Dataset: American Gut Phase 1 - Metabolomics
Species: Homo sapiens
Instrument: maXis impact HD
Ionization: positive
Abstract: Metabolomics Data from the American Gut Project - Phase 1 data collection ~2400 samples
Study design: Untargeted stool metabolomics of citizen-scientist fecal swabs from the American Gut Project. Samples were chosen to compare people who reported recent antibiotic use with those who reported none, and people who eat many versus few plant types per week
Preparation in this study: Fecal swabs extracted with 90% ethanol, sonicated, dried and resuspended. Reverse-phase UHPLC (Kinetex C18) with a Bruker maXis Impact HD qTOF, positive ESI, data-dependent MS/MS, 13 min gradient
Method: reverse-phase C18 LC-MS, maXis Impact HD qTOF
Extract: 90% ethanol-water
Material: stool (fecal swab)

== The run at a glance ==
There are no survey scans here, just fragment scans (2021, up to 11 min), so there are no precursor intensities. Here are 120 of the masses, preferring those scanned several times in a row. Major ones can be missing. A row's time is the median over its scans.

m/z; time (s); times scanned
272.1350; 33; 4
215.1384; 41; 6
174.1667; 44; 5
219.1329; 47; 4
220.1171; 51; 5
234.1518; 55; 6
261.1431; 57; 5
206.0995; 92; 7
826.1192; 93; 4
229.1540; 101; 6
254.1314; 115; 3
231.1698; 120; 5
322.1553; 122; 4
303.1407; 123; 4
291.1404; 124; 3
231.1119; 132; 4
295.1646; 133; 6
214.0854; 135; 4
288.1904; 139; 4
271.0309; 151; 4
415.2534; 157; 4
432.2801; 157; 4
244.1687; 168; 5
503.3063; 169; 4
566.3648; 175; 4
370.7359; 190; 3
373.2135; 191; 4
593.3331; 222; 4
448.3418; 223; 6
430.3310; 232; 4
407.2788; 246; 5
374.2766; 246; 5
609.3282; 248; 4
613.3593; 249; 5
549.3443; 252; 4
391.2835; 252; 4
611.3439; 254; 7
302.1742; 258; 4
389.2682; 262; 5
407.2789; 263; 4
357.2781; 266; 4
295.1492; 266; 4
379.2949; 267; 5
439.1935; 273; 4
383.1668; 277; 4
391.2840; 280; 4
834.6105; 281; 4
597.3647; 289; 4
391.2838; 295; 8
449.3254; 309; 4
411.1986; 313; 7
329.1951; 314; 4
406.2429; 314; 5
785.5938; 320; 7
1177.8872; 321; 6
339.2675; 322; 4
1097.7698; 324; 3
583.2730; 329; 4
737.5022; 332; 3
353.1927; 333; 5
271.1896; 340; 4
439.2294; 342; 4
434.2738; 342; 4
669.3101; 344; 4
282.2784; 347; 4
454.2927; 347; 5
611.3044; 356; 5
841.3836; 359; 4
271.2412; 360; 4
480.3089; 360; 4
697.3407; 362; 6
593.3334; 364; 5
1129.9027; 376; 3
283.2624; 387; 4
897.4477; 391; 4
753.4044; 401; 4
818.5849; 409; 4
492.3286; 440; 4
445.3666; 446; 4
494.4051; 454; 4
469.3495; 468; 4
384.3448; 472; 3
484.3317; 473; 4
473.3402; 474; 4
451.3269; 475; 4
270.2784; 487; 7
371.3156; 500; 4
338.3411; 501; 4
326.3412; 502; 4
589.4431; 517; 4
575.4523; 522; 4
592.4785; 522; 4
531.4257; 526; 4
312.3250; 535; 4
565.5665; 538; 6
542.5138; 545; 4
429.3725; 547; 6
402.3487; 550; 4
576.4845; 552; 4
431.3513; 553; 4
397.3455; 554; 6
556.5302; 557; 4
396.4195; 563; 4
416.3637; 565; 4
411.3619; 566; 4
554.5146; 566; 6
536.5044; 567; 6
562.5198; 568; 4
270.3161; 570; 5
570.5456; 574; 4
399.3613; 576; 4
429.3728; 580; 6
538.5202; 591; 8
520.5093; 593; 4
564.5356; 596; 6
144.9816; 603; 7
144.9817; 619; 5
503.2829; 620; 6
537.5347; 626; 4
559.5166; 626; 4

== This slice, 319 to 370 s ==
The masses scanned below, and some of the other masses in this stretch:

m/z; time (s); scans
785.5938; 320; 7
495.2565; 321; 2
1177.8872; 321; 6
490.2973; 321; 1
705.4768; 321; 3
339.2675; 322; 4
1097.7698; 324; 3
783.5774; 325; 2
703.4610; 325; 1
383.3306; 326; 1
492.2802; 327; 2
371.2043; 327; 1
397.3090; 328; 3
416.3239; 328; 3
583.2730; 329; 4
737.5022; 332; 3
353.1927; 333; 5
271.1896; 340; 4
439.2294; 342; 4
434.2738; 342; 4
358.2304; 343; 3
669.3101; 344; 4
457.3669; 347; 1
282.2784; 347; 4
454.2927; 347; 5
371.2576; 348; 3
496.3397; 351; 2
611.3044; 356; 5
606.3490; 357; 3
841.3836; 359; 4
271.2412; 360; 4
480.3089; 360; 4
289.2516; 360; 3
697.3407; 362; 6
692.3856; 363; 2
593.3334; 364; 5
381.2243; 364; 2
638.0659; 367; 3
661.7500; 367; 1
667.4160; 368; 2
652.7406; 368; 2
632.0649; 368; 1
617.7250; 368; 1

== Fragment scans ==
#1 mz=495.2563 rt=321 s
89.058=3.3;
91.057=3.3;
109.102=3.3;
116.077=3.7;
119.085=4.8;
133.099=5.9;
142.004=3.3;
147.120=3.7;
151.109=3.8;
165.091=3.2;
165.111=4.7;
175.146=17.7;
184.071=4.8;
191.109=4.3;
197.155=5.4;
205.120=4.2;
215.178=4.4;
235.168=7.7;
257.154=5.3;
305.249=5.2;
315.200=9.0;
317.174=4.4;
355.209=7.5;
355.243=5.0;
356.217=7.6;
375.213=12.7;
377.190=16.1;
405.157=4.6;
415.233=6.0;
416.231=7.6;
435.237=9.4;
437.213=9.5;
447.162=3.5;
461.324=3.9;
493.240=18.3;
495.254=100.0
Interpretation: Ion formula probably C24H40NaO9+. This scan alone may not settle the call. Estimated probability 0.80.

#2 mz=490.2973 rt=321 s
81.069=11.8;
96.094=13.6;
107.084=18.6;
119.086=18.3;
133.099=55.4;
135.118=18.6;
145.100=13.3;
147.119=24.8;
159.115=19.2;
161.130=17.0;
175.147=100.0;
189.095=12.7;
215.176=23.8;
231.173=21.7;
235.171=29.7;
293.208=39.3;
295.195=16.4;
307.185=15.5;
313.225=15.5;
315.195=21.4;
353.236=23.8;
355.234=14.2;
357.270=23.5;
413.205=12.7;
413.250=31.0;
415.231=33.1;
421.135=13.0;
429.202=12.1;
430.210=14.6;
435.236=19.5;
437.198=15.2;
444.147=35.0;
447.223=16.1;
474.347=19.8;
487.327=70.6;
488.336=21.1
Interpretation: Ion formula probably C24H44NO9+. This scan alone may not settle the call.

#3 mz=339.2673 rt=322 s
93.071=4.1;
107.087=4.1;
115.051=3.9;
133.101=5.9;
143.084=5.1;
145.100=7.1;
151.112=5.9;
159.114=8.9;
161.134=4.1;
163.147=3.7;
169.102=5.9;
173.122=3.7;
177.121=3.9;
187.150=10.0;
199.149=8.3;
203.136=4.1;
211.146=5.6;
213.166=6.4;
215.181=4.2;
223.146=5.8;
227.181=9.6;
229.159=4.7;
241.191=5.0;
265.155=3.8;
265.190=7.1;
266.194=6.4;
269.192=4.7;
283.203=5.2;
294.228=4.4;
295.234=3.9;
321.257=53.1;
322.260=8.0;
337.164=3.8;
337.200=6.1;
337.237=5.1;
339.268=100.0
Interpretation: Ion formula probably C24H35O+. Estimated probability 0.53.

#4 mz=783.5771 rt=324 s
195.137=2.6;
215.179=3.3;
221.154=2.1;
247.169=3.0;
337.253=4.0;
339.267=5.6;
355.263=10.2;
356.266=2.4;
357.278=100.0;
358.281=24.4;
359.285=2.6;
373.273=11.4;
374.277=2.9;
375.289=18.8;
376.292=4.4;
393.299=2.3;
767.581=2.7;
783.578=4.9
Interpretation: Tentatively CC(CCC(=O)O)C1CCC2C3C(O)CC4CC(OC(=O)CCC(C)C5CCC6C7C(O)CC8CC(O)CCC8(C)C7CC(O)C56C)CCC4(C)C3CCC12C or a related isomer (C48H78O8, [M+H]+). Estimated probability 0.52.
Possible structures for C48H78O8 [M+H]+ (probability): CC(CCC(=O)O)C1CCC2C3C(O)CC4CC(OC(=O)CCC(C)C5CCC6C7C(O)CC8CC(O)CCC8(C)C7CC(O)C56C)CCC4(C)C3CCC12C, p=38%; CC(CCC(=O)OC1CCC2(C)C(C1)CC(O)C1C2CC(O)C2(C)C(C(C)CCC(=O)O)CCC12)C1CCC2C3CCC4CC(O)CCC4(C)C3CC(O)C12C, p=10%; CC(CCC(=O)OC1CCC2(C)C(C1)CC(O)C1C2CC(O)C2(C)C(C(C)CCC(=O)O)CCC12)C1CCC2C3C(O)CC4CC(O)CCC4(C)C3CCC12C, p=7%; something else, p=45%

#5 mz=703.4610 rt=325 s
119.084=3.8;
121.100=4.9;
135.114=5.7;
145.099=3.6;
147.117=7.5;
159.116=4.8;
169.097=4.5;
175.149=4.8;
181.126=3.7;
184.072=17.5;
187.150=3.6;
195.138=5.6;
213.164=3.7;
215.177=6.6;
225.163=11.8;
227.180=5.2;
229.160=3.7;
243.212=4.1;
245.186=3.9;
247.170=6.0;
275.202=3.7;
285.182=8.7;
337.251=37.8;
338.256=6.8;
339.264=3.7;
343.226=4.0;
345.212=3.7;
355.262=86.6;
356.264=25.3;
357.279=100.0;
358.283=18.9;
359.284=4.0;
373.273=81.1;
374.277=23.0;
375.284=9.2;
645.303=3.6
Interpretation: Ion formula probably C34H69O14+. What was isolated is the M+2 isotope of that ion. Estimated probability 0.59.

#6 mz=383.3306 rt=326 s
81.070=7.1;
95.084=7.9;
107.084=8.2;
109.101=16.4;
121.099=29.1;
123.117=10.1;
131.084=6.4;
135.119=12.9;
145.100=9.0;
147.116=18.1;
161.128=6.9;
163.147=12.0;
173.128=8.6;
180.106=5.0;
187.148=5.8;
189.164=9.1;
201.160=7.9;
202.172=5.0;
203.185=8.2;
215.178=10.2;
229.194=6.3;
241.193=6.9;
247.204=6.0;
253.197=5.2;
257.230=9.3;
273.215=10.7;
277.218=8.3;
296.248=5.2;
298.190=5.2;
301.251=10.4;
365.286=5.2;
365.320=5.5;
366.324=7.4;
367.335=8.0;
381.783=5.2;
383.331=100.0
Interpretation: Ion formula C27H43O+; adduct and structure open. Estimated probability 0.98. Class: Steroids and steroid derivatives.

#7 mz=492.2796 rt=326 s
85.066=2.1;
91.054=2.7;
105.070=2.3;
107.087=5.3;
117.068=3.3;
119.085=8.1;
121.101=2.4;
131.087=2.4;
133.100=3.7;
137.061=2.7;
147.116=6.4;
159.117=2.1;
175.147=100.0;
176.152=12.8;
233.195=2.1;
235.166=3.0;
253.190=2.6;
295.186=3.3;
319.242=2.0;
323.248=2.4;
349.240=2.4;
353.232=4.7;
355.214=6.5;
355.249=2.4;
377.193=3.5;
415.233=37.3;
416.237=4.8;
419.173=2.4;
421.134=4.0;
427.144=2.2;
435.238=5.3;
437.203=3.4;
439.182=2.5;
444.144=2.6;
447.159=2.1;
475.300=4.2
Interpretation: C23H42NO10+; most likely C23H38O10 as [M+NH4]+. No structure assigned. Estimated probability 0.84. Class: Carboxylic acids and derivatives.
Possible structures for C23H38O10 [M+NH4]+ (probability): (4,6,7,9-tetraacetyloxy-5-propyldecan-2-yl) acetate, CCCC(C(CC(C)OC(C)=O)OC(C)=O)C(OC(C)=O)C(CC(C)OC(C)=O)OC(C)=O, p=9%; CCCC(CC(CC(CC(CC(C)OC(C)=O)OC(C)=O)OC(C)=O)OC(C)=O)OC(C)=O (in silico), p=5%; something else, p=86%

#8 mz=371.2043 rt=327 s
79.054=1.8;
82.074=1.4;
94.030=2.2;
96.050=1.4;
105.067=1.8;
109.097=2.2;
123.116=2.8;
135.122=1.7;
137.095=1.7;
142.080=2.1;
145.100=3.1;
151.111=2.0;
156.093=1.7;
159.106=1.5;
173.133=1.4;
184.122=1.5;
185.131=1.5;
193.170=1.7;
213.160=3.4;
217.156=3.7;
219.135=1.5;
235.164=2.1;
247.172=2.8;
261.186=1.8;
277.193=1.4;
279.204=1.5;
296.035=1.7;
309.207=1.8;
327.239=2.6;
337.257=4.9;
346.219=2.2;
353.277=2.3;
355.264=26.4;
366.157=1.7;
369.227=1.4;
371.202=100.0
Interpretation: Ion formula probably C17H32NaO7+. This ion alone may not settle the call.

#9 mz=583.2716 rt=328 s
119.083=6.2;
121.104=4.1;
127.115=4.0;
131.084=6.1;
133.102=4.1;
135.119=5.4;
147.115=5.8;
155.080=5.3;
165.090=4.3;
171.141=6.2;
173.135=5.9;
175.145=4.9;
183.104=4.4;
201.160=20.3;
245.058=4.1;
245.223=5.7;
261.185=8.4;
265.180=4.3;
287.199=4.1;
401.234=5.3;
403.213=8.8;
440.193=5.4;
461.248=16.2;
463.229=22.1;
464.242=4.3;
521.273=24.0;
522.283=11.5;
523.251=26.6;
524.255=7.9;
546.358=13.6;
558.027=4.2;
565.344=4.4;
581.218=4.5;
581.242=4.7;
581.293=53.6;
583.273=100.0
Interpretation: Ion formula probably C27H44NaO12+. This scan alone may not settle the call. Estimated probability 0.89.

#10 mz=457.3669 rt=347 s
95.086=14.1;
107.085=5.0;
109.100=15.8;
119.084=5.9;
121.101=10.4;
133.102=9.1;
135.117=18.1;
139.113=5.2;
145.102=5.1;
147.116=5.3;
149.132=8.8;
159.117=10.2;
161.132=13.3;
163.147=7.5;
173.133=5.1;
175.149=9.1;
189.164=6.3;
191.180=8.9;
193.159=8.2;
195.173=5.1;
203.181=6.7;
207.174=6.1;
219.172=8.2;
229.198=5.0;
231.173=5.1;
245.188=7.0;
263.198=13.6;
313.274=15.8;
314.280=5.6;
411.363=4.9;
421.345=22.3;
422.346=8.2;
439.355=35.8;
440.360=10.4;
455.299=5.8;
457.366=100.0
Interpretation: C30H49O3+; most likely C30H48O3 as [M+H]+. No structure assigned. Estimated probability 0.86.

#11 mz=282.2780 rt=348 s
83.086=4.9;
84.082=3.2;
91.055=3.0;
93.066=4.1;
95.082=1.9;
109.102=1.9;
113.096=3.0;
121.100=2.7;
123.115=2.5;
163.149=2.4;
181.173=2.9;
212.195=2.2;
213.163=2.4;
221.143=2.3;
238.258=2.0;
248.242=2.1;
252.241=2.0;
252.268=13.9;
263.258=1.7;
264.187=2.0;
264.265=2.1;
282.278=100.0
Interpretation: Ion formula C18H36NO+; adduct and structure open. Possibly formed in the source. Estimated probability 0.99.

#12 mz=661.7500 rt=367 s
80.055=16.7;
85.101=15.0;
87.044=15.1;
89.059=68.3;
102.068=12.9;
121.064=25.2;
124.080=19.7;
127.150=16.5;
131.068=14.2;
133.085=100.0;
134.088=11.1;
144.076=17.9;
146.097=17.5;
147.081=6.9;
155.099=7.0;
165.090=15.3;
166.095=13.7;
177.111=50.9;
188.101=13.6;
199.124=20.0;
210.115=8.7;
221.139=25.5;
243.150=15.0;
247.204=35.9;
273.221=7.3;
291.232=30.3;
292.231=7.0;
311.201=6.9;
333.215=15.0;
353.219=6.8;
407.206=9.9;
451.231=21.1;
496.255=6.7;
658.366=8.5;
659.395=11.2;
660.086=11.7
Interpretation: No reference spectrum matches. No formula scored well. Fragments with one fitting formula: 146.097 C10H12N+, 89.059 C4H9O2+, 87.044 C4H7O2+, 85.101 C6H13+.

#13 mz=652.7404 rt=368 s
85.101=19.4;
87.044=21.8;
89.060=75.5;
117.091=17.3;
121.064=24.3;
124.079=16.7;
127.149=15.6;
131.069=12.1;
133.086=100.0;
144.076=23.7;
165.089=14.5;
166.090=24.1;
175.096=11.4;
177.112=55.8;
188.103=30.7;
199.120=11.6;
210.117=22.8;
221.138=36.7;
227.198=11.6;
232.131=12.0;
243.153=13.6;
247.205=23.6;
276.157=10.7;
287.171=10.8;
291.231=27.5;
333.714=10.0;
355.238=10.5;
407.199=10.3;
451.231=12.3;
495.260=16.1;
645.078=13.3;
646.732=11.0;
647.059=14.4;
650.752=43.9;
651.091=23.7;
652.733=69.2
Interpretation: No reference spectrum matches. No formula scored well. Fragments with one fitting formula: 127.149 C9H19+, 89.060 C4H9O2+, 87.044 C4H7O2+, 85.101 C6H13+.

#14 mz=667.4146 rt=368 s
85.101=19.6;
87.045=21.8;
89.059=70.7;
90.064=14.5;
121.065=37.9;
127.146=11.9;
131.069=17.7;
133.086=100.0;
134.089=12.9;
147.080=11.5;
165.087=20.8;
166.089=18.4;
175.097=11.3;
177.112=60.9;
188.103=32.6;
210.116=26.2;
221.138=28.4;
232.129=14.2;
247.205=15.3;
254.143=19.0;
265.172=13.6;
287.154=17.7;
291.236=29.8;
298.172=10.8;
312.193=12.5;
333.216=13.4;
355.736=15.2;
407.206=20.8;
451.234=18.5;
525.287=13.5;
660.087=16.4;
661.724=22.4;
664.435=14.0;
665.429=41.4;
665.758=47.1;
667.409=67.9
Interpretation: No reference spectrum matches. No formula scored well. Fragments with one fitting formula: 127.146 C9H19+, 89.059 C4H9O2+, 87.045 C4H7O2+, 85.101 C6H13+.

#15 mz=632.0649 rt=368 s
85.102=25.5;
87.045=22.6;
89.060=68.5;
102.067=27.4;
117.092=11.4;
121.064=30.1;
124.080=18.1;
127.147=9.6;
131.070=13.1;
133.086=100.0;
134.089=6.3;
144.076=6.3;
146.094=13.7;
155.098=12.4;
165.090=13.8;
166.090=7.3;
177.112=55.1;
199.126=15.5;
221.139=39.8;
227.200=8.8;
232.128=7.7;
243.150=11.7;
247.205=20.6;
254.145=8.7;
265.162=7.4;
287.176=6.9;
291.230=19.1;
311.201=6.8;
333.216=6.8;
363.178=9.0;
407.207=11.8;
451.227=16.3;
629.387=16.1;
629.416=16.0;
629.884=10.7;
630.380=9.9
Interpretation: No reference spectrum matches. No formula scored well. Fragments with one fitting formula: 127.147 C9H19+, 117.092 C6H13O2+, 89.060 C4H9O2+, 87.045 C4H7O2+, 85.102 C6H13+.

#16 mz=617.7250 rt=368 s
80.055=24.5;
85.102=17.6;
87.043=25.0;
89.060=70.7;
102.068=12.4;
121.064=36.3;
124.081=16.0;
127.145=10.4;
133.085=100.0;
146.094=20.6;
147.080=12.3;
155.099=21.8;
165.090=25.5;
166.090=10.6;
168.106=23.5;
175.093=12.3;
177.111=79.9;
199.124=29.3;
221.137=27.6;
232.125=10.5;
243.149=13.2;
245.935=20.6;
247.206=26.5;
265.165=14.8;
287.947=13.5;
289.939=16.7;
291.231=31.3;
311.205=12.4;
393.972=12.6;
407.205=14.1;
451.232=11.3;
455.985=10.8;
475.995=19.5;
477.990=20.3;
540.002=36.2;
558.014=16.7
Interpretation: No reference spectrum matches. No formula scored well. Fragments with one fitting formula: 89.060 C4H9O2+, 87.043 C4H7O2+, 85.102 C6H13+.

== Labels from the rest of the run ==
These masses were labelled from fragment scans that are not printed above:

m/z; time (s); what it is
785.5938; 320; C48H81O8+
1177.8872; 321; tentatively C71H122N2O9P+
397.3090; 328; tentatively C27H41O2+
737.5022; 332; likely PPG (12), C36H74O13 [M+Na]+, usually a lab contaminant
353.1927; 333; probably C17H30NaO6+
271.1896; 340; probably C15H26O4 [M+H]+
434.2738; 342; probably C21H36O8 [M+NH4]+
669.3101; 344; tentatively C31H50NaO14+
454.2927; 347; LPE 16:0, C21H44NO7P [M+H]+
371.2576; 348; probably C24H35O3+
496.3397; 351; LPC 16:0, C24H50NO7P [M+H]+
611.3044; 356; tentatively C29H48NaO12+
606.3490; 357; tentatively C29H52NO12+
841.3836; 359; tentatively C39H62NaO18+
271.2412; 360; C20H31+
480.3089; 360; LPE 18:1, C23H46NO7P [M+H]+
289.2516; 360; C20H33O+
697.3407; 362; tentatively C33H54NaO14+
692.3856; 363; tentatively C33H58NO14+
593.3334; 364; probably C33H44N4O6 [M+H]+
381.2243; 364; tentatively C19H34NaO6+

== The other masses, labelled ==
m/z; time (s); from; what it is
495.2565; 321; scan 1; tentatively C24H40NaO9+
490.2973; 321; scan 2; tentatively C24H44NO9+
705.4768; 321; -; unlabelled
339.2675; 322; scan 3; tentatively C24H35O+
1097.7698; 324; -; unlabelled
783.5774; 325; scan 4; tentatively CC(CCC(=O)O)C1CCC2C3C(O)CC4CC(OC(=O)CCC(C)C5CCC6C7C(O)CC8CC(O)CCC8(C)C7CC(O)C56C)CCC4(C)C3CCC12C or an isomer, C48H78O8 [M+H]+
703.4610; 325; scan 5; perhaps an isotope peak of C34H69O14+
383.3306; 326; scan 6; C27H43O+
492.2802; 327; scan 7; probably C23H38O10 [M+NH4]+
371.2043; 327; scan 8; tentatively C17H32NaO7+
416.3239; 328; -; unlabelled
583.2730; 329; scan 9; tentatively C27H44NaO12+
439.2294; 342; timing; probably [M+Na]+ of the molecule that gives 434.2738 (C21H36O8)
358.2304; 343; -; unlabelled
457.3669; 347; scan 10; probably C30H48O3 [M+H]+
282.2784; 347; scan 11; C18H36NO+
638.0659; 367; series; likely an ethoxylated polymer, in a series with steps of C2H4O
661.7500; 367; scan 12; unlabelled
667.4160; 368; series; likely an ethoxylated polymer, in a series with steps of C2H4O
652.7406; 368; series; likely an ethoxylated polymer, in a series with steps of C2H4O
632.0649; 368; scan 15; unlabelled
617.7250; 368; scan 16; unlabelled

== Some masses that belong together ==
- At 342 s, 2 masses probably come from one molecule, C21H36O8: 434.2738 [M+NH4]+ and 439.2294 [M+Na]+.